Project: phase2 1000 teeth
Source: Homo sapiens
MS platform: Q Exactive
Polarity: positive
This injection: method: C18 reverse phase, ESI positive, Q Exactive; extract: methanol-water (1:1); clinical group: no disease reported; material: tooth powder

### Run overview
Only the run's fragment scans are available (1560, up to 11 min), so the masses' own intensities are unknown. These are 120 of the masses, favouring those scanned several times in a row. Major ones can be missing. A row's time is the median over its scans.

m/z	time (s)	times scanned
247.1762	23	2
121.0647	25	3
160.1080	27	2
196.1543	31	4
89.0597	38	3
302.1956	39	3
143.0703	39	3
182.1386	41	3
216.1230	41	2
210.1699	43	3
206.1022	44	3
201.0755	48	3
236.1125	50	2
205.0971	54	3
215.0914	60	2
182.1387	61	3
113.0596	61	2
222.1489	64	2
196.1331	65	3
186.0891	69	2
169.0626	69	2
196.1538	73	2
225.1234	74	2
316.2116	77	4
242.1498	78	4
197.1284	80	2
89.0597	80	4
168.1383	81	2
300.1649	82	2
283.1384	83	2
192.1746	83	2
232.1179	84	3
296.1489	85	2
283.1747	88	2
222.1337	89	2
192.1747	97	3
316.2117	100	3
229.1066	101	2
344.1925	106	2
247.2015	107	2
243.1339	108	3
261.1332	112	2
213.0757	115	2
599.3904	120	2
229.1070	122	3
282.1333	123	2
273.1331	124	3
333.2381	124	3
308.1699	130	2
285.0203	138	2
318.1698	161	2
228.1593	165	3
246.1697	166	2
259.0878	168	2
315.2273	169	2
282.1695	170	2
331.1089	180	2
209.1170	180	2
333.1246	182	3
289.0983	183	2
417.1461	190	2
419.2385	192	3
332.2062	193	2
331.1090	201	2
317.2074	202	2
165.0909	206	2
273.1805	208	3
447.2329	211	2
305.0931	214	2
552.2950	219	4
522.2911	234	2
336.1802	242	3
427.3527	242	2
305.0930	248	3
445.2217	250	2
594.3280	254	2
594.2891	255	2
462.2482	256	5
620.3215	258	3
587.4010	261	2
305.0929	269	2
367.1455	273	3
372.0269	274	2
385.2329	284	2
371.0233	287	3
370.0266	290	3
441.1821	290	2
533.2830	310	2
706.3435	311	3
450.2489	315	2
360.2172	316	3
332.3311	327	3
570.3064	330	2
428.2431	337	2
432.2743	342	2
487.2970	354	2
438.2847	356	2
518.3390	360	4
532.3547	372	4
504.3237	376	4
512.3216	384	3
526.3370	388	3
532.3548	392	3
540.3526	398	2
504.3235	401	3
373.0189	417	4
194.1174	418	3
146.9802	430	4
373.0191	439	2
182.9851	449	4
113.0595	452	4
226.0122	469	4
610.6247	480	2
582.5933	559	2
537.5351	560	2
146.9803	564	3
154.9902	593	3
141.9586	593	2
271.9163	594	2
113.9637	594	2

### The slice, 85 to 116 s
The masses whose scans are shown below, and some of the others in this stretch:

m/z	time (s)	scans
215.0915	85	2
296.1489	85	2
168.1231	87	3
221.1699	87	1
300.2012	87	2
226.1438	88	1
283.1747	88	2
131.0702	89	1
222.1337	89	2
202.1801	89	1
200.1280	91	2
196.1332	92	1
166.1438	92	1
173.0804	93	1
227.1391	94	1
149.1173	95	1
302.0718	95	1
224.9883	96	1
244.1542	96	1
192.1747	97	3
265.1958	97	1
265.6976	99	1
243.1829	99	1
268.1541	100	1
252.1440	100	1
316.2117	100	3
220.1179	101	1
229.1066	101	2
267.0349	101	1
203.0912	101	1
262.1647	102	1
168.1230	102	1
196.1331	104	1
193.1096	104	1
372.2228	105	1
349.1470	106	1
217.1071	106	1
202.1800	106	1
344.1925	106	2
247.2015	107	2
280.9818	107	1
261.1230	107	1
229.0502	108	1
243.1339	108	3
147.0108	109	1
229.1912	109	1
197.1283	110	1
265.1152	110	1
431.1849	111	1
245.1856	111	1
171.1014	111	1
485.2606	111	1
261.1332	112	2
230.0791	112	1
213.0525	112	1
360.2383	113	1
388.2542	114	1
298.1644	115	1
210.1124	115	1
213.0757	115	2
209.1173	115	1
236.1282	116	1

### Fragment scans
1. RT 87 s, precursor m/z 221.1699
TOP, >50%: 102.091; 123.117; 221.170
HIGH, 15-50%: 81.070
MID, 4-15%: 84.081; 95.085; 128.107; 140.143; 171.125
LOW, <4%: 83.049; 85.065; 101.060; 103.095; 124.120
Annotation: Fragments with one fitting formula: 102.091 C5H12NO+. No confident formula. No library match.

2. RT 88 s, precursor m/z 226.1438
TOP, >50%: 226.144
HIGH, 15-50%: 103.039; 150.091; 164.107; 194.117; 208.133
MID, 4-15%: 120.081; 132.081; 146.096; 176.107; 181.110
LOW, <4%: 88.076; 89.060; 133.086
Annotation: Ion C12H20NO3+, likely [M+H]+ of C12H19NO3; structure open. Estimated probability 1.00.
Annotated peaks:
88.076: C4H10NO+ (C8H10O2 lost)
103.039: C4H7O3+ (C8H13N lost)
120.081: C8H10N+ (C4H10O3 lost)
132.081: C9H10N+
146.096: C10H12N+
150.091: C9H12NO+ (C3H8O2 lost)
164.107: C10H14NO+ (C2H6O2 lost)
176.107: C11H14NO+
181.110: C10H15NO2+•
194.117: C11H16NO2+ (CH4O lost)
208.133: C12H18NO2+ (H2O lost)
226.144: C12H20NO3+ (precursor)

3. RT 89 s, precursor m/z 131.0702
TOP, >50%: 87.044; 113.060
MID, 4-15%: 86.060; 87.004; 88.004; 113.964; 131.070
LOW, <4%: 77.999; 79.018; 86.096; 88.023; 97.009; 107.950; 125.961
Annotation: Ion C6H11O3+, likely [M+H]+ of C6H10O3; structure open. Estimated probability 0.96.
Annotated peaks:
87.044: C4H7O2+ (C2H4O lost)
113.060: C6H9O2+ (H2O lost)
131.070: C6H11O3+ (precursor)
Candidates for C6H10O3 [M+H]+, with the chance of each:
(Hydroxyethyl)methacrylate, C=C(C)C(=O)OCCO 44%
something else 56%

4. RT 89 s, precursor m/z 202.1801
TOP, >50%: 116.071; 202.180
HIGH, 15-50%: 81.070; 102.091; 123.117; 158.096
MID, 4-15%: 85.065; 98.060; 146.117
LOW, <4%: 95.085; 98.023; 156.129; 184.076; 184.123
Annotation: The ion is C11H24NO2+. Estimated probability 0.99.
Annotated peaks:
81.070: C6H9+
85.065: C5H9O+ (C6H15NO lost)
95.085: C7H11+
98.060: C5H8NO+
102.091: C5H12NO+ (C6H12O lost)
116.071: C5H10NO2+ (C6H14 lost)
123.117: C9H15+
146.117: C7H16NO2+ (C4H8 lost)
202.180: C11H24NO2+ (precursor)
Candidates for C11H23NO2 [M+H]+, with the chance of each:
4-Hydroxy-1-(2-hydroxyethyl)-2,2,6,6-tetramethylpiperidine, CC1(C)CC(O)CC(C)(C)N1CCO 44%
1-ethoxy-2,2,6,6-tetramethylpiperidin-4-ol, CCON1C(C)(C)CC(O)CC1(C)C 6%
1-(methoxymethyl)-2,2,6,6-tetramethylpiperidin-4-ol, COCN1C(C)(C)CC(O)CC1(C)C 4%
something else 46%

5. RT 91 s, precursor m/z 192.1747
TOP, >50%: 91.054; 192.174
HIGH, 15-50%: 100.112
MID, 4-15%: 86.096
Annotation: [M]+ of C13H22N; a weak lead is Benzyl-triethylammonium, CC[N+](CC)(CC)Cc1ccccc1 or something close to it. Estimated probability 0.68.
Annotated peaks:
86.096: C5H12N+ (C8H10 lost)
91.054: C7H7+ (C6H15N lost)
100.112: C6H14N+ (C7H8 lost)
192.174: C13H22N+ (precursor)
Candidates for C13H22N [M]+, with the chance of each:
Benzyl-triethylammonium, CC[N+](CC)(CC)Cc1ccccc1 47%
something else 53%

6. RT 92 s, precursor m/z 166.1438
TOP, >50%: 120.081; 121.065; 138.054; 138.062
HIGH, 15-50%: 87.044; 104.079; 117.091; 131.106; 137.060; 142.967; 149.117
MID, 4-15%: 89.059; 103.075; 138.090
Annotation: The ion is C7H20NO3+. This scan alone may not settle the call. Much of the strong signal is not assigned to this ion.

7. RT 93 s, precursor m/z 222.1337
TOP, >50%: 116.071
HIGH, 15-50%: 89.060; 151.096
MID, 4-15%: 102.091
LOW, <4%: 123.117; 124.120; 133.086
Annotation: Ion C9H20NO5+, likely [M+H]+ of C9H19NO5; structure open. Estimated probability 0.94. Class: Carboxylic acids and derivatives.
Annotated peaks:
89.060: C4H9O2+ (C5H11NO3 lost)
102.091: C5H12NO+ (C4H8O4 lost)
116.071: C5H10NO2+ (C4H10O3 lost)
151.096: C6H15O4+ (C3H5NO lost)
Candidates for C9H19NO5 [M+H]+, with the chance of each:
2-[2-(2-hydroxyethoxy)ethoxy]ethyl (2S)-2-aminopropanoate, CC(N)C(=O)OCCOCCOCCO 26%
2-[2-(2-hydroxyethoxy)ethoxy]ethyl N-ethylcarbamate, CCNC(=O)OCCOCCOCCO 7%
something else 67%

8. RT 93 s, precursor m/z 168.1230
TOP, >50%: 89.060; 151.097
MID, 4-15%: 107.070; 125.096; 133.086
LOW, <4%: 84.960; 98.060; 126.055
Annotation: [M+NH4]+ of C6H14O4; a weak lead is Triethylene glycol, OCCOCCOCCO or something close to it. Estimated probability 0.52. Class: Organooxygen compounds.
Annotated peaks:
89.060: C4H9O2+
107.070: C4H11O3+ (C2H7NO lost)
133.086: C6H13O3+ (H2O + NH3 lost)
151.097: C6H15O4+ (NH3 lost)
Candidates for C6H14O4 [M+NH4]+, with the chance of each:
Triethylene glycol, OCCOCCOCCO 47%
something else 53%

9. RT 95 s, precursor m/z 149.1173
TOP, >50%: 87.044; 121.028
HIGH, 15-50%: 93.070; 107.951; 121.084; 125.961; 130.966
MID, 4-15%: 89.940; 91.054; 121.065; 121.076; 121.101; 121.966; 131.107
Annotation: The ion is C7H17O3+. This scan alone may not settle the call.

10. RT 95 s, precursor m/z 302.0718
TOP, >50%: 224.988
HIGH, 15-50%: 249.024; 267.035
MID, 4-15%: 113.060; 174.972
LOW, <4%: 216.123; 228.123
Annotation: Precursor loses H2O + NH3 to 267.035. Candidate ion formulas, none certain: C12H17ClN3O2S+ 0.22; C9H20NO6S2+ 0.08. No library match.

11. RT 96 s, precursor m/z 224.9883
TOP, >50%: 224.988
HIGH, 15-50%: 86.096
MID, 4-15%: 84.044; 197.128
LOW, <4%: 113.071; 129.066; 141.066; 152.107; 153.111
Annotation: No confident formula. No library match.

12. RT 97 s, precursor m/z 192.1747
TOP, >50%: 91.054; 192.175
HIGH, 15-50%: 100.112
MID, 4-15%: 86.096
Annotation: [M]+ of C13H22N; a weak lead is Benzyl-triethylammonium, CC[N+](CC)(CC)Cc1ccccc1 or something close to it. Estimated probability 0.68. Class: Benzene and substituted derivatives.
Annotated peaks:
86.096: C5H12N+ (C8H10 lost)
91.054: C7H7+ (C6H15N lost)
100.112: C6H14N+ (C7H8 lost)
192.175: C13H22N+ (precursor)
Candidates for C13H22N [M]+, with the chance of each:
Benzyl-triethylammonium, CC[N+](CC)(CC)Cc1ccccc1 47%
something else 53%

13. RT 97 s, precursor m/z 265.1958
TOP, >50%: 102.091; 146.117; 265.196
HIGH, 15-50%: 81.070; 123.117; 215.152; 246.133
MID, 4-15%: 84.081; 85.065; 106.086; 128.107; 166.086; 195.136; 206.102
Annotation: Fragments with one fitting formula: 146.117 C7H16NO2+, 106.086 C4H12NO2+, 102.091 C5H12NO+, 81.070 C6H9+. No confident formula. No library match.

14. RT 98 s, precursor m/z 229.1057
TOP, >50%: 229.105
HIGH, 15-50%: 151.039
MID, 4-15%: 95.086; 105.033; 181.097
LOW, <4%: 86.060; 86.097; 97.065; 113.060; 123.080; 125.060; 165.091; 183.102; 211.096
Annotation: Precursor loses H2O to 211.096. Fragments with one fitting formula: 125.060 C7H9O2+, 123.080 C8H11O+, 113.060 C6H9O2+, 97.065 C6H9O+, 95.086 C7H11+, 86.097 C5H12N+, 86.060 C4H8NO+. No confident formula. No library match.

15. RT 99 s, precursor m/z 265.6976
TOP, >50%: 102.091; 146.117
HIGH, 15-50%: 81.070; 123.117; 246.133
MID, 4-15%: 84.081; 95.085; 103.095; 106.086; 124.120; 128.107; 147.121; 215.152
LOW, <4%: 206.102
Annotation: No confident formula. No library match.

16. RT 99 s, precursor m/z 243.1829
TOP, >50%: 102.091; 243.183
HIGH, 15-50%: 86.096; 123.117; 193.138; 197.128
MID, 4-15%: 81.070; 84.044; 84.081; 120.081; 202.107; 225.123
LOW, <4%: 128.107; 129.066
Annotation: Fragments with one fitting formula: 123.117 C9H15+, 120.081 C8H10N+, 102.091 C5H12NO+, 86.096 C5H12N+, 84.081 C5H10N+, 84.044 C4H6NO+, 81.070 C6H9+. Often a marker: 86.096 (leucine or isoleucine immonium); isomers are possible. No confident formula. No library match.

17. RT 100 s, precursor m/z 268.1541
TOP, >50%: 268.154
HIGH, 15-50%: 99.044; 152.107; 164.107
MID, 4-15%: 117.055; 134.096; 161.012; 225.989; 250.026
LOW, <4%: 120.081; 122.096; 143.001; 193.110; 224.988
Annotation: The ion is C14H22NO4+. Estimated probability 0.94.
Annotated peaks:
99.044: C5H7O2+ (C9H15NO2 lost)
117.055: C5H9O3+ (C9H13NO lost)
120.081: C8H10N+ (C6H12O4 lost)
122.096: C8H12N+ (C6H10O4 lost)
134.096: C9H12N+ (C5H10O4 lost)
152.107: C9H14NO+ (C5H8O3 lost)
164.107: C10H14NO+ (C4H8O3 lost)
268.154: C14H22NO4+ (precursor)

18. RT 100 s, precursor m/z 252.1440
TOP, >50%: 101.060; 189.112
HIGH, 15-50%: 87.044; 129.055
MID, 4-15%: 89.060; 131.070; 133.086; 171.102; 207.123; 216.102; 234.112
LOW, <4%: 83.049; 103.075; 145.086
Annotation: Ion C10H22NO6+, likely [M+NH4]+ of C10H18O6; structure open. Estimated probability 0.97.
Annotated peaks:
87.044: C4H7O2+ (C6H15NO4 lost)
89.060: C4H9O2+ (C6H13NO4 lost)
101.060: C5H9O2+ (C5H13NO4 lost)
129.055: C6H9O3+
131.070: C6H11O3+ (C4H11NO3 lost)
133.086: C6H13O3+ (C4H9NO3 lost)
171.102: C9H15O3+
189.112: C9H17O4+ (CH5NO2 lost)
207.123: C9H19O5+ (CH3NO lost)

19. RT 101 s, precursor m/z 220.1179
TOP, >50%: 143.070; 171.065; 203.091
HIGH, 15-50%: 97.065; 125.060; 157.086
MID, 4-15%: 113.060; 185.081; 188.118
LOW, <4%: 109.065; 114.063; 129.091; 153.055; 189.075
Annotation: Ion C9H18NO5+, likely [M+NH4]+ of C9H14O5; structure open. Estimated probability 0.99.
Annotated peaks:
97.065: C6H9O+ (C3H9NO4 lost)
113.060: C6H9O2+ (C3H9NO3 lost)
125.060: C7H9O2+
143.070: C7H11O3+ (C2H7NO2 lost)
157.086: C8H13O3+ (CH5NO2 lost)
171.065: C8H11O4+
185.081: C9H13O4+ (H2O + NH3 lost)
203.091: C9H15O5+ (NH3 lost)

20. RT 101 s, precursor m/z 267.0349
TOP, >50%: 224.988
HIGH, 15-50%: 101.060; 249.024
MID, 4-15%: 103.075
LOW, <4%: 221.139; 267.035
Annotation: Precursor ion composition C8H11O10+; no structure assigned.
Annotated peaks:
101.060: C5H9O2+ (C3H2O8 lost)
249.024: C8H9O9+ (H2O lost)
267.035: C8H11O10+ (precursor)

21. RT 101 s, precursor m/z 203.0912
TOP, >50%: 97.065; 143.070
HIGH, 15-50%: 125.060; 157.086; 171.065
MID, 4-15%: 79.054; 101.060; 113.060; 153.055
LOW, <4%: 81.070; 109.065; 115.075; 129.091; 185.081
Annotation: Elutes with scan 19, and the two masses fit one molecule, C9H14O5, as [M+NH4]+ there and [M+H]+ here. The ion is then C9H15O5+.
Annotated peaks:
79.054: C6H7+ (C3H8O5 lost)
97.065: C6H9O+ (C3H6O4 lost)
101.060: C5H9O2+ (C4H6O3 lost)
113.060: C6H9O2+ (C3H6O3 lost)
125.060: C7H9O2+ (C2H6O3 lost)
143.070: C7H11O3+ (C2H4O2 lost)
153.055: C8H9O3+
157.086: C8H13O3+ (CH2O2 lost)
171.065: C8H11O4+ (CH4O lost)

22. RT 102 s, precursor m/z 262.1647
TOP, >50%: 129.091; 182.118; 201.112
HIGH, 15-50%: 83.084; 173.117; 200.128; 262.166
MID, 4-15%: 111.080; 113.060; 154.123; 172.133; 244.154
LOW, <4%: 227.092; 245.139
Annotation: The ion is C12H24NO5+. Estimated probability 1.00.
Annotated peaks:
111.080: C7H11O+ (C5H13NO4 lost)
113.060: C6H9O2+ (C6H15NO3 lost)
129.091: C7H13O2+ (C5H11NO3 lost)
154.123: C9H16NO+ (C3H8O4 lost)
172.133: C9H18NO2+ (C3H6O3 lost)
173.117: C9H17O3+ (C3H7NO2 lost)
182.118: C10H16NO2+
200.128: C10H18NO3+ (C2H6O2 lost)
201.112: C10H17O4+ (C2H7NO lost)
244.154: C12H22NO4+ (H2O lost)
262.166: C12H24NO5+ (precursor)

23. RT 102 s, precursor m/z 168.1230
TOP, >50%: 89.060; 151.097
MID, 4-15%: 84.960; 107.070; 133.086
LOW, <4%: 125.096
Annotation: [M+NH4]+ of C6H14O4; a weak lead is Triethylene glycol, OCCOCCOCCO or something close to it. Estimated probability 0.52.
Annotated peaks:
89.060: C4H9O2+
107.070: C4H11O3+ (C2H7NO lost)
133.086: C6H13O3+ (H2O + NH3 lost)
151.097: C6H15O4+ (NH3 lost)
Candidates for C6H14O4 [M+NH4]+, with the chance of each:
Triethylene glycol, OCCOCCOCCO 47%
something else 53%

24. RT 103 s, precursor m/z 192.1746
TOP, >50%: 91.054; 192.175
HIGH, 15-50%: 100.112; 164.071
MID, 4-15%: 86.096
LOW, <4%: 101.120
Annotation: [M]+ of C13H22N; a weak lead is Benzyl-triethylammonium, CC[N+](CC)(CC)Cc1ccccc1 or something close to it. Estimated probability 0.67. Class: Benzene and substituted derivatives.
Annotated peaks:
86.096: C5H12N+ (C8H10 lost)
91.054: C7H7+ (C6H15N lost)
100.112: C6H14N+ (C7H8 lost)
192.175: C13H22N+ (precursor)
Candidates for C13H22N [M]+, with the chance of each:
Benzyl-triethylammonium, CC[N+](CC)(CC)Cc1ccccc1 47%
something else 53%

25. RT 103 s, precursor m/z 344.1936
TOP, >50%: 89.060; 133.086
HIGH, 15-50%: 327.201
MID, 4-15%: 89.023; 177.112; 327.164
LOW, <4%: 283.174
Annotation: Fragments with one fitting formula: 133.086 C6H13O3+, 89.060 C4H9O2+. Often a marker: 133.086 (polyethylene glycol unit), 89.060 (polyethylene glycol unit); isomers are possible. No confident formula. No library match.

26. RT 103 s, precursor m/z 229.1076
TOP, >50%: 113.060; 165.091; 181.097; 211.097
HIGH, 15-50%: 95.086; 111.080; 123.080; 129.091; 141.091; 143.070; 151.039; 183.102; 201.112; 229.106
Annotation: Tentative composition C11H17O5+. Estimated probability 0.70.
Annotated peaks:
95.086: C7H11+ (C4H6O5 lost)
111.080: C7H11O+ (C4H6O4 lost)
113.060: C6H9O2+ (C5H8O3 lost)
123.080: C8H11O+ (C3H6O4 lost)
129.091: C7H13O2+ (C4H4O3 lost)
141.091: C8H13O2+ (C3H4O3 lost)
143.070: C7H11O3+ (C4H6O2 lost)
151.039: C8H7O3+
165.091: C10H13O2+ (CH2O2 + H2O lost)
183.102: C10H15O3+ (CH2O2 lost)
201.112: C10H17O4+ (CO lost)
211.097: C11H15O4+ (H2O lost)
229.106: C11H17O5+ (precursor)

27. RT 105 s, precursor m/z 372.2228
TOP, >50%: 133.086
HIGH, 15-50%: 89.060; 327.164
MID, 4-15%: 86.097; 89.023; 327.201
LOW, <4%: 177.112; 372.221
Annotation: Tentative composition C15H34NO9+. Estimated probability 0.64.
Annotated peaks:
89.023: C3H5O3+
89.060: C4H9O2+
133.086: C6H13O3+
327.164: C13H27O9+ (C2H7N lost)
327.201: C14H31O8+ (CH3NO lost)
372.221: C15H34NO9+ (precursor)
Candidates for C15H30O9 [M+NH4]+, with the chance of each:
O=COCCOCCOCCOCCOCCOCCOCCO (in silico) 13%
something else 87%

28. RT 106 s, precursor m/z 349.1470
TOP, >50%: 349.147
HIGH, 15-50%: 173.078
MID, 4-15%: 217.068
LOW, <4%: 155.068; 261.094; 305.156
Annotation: Tentative composition C13H26NaO9+. Estimated probability 0.66.
Annotated peaks:
173.078: C6H14NaO4+ (C7H12O5 lost)
217.068: C7H14NaO6+ (C6H12O3 lost)
261.094: C9H18NaO7+ (C4H8O2 lost)
349.147: C13H26NaO9+ (precursor)

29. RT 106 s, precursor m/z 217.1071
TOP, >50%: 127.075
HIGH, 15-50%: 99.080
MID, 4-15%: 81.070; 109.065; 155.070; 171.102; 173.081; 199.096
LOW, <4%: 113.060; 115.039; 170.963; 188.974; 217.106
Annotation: The ion is C10H17O5+. Estimated probability 0.99.
Annotated peaks:
81.070: C6H9+ (C4H8O5 lost)
99.080: C6H11O+ (C4H6O4 lost)
109.065: C7H9O+ (C3H8O4 lost)
127.075: C7H11O2+ (C3H6O3 lost)
155.070: C8H11O3+ (C2H6O2 lost)
171.102: C9H15O3+ (CH2O2 lost)
173.081: C8H13O4+ (C2H4O lost)
199.096: C10H15O4+ (H2O lost)
217.106: C10H17O5+ (precursor)

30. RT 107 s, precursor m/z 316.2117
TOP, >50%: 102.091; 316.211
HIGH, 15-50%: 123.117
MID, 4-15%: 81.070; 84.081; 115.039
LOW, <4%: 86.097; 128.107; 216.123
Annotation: Ion C16H30NO5+, likely [M+H]+ of C16H29NO5; structure open. Estimated probability 0.90.
Annotated peaks:
81.070: C6H9+
84.081: C5H10N+
102.091: C5H12NO+
115.039: C5H7O3+
123.117: C9H15+ (C7H15NO5 lost)
316.211: C16H30NO5+ (precursor)
Candidates for C16H29NO5 [M+H]+, with the chance of each:
COC(=O)CCC(=O)OCCN1C(C)(C)CC(O)CC1(C)C 11%
CC1(C)CC(OC(=O)CCCC(=O)O)CC(C)(C)N1CCO (in silico) 3%
COC(=O)CCC(=O)OC1CC(C)(C)N(CCO)C(C)(C)C1 (in silico) 3%
something else 83%

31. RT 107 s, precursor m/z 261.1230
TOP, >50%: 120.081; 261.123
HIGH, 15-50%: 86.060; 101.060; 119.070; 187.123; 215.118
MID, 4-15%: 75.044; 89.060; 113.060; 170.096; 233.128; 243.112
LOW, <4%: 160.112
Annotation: [M+H]+ of C14H16N2O3; probably cyclo(-L-Phe-D-6-Hyp), O=C1C(Cc2ccccc2)N=C(O)C2(O)CCCN12 or a near isomer. Estimated probability 0.73. Class: Carboxylic acids and derivatives.
Annotated peaks:
75.044: C3H7O2+ (C11H10N2O lost)
86.060: C4H8NO+ (C10H9NO2 lost)
101.060: C5H9O2+ (C9H8N2O lost)
113.060: C6H9O2+ (C8H8N2O lost)
119.070: C5H11O3+ (C9H6N2 lost)
120.081: C8H10N+ (C6H7NO3 lost)
170.096: C12H12N+ (C2H5NO3 lost)
187.123: C12H15N2+ (C2H2O3 lost)
215.118: C13H15N2O+ (CH2O2 lost)
233.128: C13H17N2O2+ (CO lost)
243.112: C14H15N2O2+ (H2O lost)
261.123: C14H17N2O3+ (precursor)

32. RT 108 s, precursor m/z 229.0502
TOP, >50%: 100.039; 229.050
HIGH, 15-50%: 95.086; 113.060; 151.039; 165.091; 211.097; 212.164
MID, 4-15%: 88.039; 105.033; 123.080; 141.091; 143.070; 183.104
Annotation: Fragments with one fitting formula: 100.039 C4H6NO2+, 88.039 C3H6NO2+. No confident formula. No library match.

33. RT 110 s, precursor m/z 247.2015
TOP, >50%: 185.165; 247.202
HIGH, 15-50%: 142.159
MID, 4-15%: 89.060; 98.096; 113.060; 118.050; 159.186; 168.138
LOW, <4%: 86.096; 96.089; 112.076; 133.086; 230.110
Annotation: Ion C12H27N2O3+, likely [M+H]+ of C12H26N2O3; structure open. Estimated probability 0.84. Class: Carboxylic acids and derivatives.
Annotated peaks:
86.096: C5H12N+ (C7H15NO3 lost)
98.096: C6H12N+ (C6H15NO3 lost)
112.076: C6H10NO+
113.060: C6H9O2+
118.050: C4H8NO3+ (C8H19N lost)
142.159: C9H20N+ (C3H7NO3 lost)
159.186: C9H23N2+ (C3H4O3 lost)
168.138: C10H18NO+
185.165: C10H21N2O+ (C2H6O2 lost)
247.202: C12H27N2O3+ (precursor)
Candidates for C12H26N2O3 [M+H]+, with the chance of each:
NCCCCCCCCCNC(=O)OCCO (in silico) 13%
something else 87%

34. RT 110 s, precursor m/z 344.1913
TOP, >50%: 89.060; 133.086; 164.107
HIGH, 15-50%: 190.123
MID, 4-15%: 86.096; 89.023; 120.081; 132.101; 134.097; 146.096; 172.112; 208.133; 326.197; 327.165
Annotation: Precursor loses NH3 to 327.165. Candidate ion formulas, none certain: C13H30NO9+ 0.78. Assuming C13H30NO9+: assigned product ions: 327.165 C13H27O9+, 208.133 C12H18NO2+, 172.112 C12H14N+, 164.107 C10H14NO+, 133.086 C6H13O3+, 89.060 C4H9O2+, 89.023 C3H5O3+. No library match.

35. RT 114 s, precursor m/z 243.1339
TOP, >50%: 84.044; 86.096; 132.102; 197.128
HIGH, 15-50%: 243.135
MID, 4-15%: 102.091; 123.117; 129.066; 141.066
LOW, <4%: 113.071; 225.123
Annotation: The ion is C11H19N2O4+. Estimated probability 1.00. Class: Carboxylic acids and derivatives.
Annotated peaks:
84.044: C4H6NO+ (C7H13NO3 lost)
86.096: C5H12N+ (C6H7NO4 lost)
102.091: C5H12NO+ (C6H7NO3 lost)
123.117: C9H15+ (C2H4N2O4 lost)
129.066: C5H9N2O2+ (C6H10O2 lost)
132.102: C6H14NO2+ (C5H5NO2 lost)
141.066: C6H9N2O2+ (C5H10O2 lost)
197.128: C10H17N2O2+ (CH2O2 lost)
243.135: C11H19N2O4+ (precursor)

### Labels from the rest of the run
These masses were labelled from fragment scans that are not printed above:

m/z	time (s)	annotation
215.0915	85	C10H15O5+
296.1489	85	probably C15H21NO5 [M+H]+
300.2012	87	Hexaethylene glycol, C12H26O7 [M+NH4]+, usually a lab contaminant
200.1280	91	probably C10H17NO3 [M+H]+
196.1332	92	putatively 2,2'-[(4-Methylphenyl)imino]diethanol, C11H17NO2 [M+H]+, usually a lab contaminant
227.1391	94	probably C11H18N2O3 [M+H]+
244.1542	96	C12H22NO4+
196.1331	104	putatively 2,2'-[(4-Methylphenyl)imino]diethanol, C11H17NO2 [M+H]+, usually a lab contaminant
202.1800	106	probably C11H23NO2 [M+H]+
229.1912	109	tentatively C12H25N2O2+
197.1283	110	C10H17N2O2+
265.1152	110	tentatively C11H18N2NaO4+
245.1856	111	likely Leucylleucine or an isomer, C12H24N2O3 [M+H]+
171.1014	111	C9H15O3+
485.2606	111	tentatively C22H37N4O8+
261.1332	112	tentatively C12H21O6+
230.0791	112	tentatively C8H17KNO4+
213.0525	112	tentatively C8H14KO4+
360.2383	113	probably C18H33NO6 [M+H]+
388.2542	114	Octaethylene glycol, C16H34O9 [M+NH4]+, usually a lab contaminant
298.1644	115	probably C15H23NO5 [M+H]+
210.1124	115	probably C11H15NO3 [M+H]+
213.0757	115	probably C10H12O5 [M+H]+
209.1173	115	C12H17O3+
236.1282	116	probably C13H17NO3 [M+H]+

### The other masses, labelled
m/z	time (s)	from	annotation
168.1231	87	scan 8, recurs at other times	tentatively Triethylene glycol or an isomer, C6H14O4 [M+NH4]+, usually a lab contaminant (perhaps background, or a peak's tail)
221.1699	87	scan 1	not assigned
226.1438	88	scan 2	probably C12H19NO3 [M+H]+
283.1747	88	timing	probably [M+H]+ of the molecule that gives 300.2012 (Hexaethylene glycol), usually a lab contaminant
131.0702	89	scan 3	probably C6H10O3 [M+H]+
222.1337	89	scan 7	probably C9H19NO5 [M+H]+
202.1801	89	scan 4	C11H24NO2+
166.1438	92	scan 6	probably C7H20NO3+ (the spectrum may be mixed)
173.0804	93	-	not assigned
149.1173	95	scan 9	probably C7H17O3+
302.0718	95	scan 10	not assigned
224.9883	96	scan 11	not assigned
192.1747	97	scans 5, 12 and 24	tentatively Benzyl-triethylammonium or an isomer, C13H22N [M]+, usually a lab contaminant
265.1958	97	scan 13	not assigned
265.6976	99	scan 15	not assigned
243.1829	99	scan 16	not assigned
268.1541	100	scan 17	C14H22NO4+
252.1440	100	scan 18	probably C10H18O6 [M+NH4]+
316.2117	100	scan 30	probably C16H29NO5 [M+H]+
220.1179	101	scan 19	probably C9H14O5 [M+NH4]+
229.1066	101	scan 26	tentatively C11H17O5+
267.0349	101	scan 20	C8H11O10+
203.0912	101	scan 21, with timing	probably [M+H]+ of the molecule that gives 220.1179 (C9H14O5)
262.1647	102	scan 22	C12H24NO5+
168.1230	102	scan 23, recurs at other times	tentatively Triethylene glycol or an isomer, C6H14O4 [M+NH4]+, usually a lab contaminant (perhaps background, or a peak's tail)
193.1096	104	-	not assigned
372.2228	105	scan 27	tentatively C15H34NO9+
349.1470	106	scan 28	tentatively C13H26NaO9+
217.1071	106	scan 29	C10H17O5+
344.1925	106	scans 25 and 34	not assigned
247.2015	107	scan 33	probably C12H26N2O3 [M+H]+
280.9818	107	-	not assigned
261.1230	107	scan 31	likely cyclo(-L-Phe-D-6-Hyp) or an isomer, C14H16N2O3 [M+H]+
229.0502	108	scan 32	not assigned
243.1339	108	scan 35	C11H19N2O4+
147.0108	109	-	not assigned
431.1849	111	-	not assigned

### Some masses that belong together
- At 87 s, 2 masses probably come from one molecule, Hexaethylene glycol (C12H26O7), usually a lab contaminant: 300.2012 [M+NH4]+ and 283.1747 [M+H]+.
- At 101 s, 2 masses probably come from one molecule, C9H14O5: 220.1179 [M+NH4]+ and 203.0912 [M+H]+.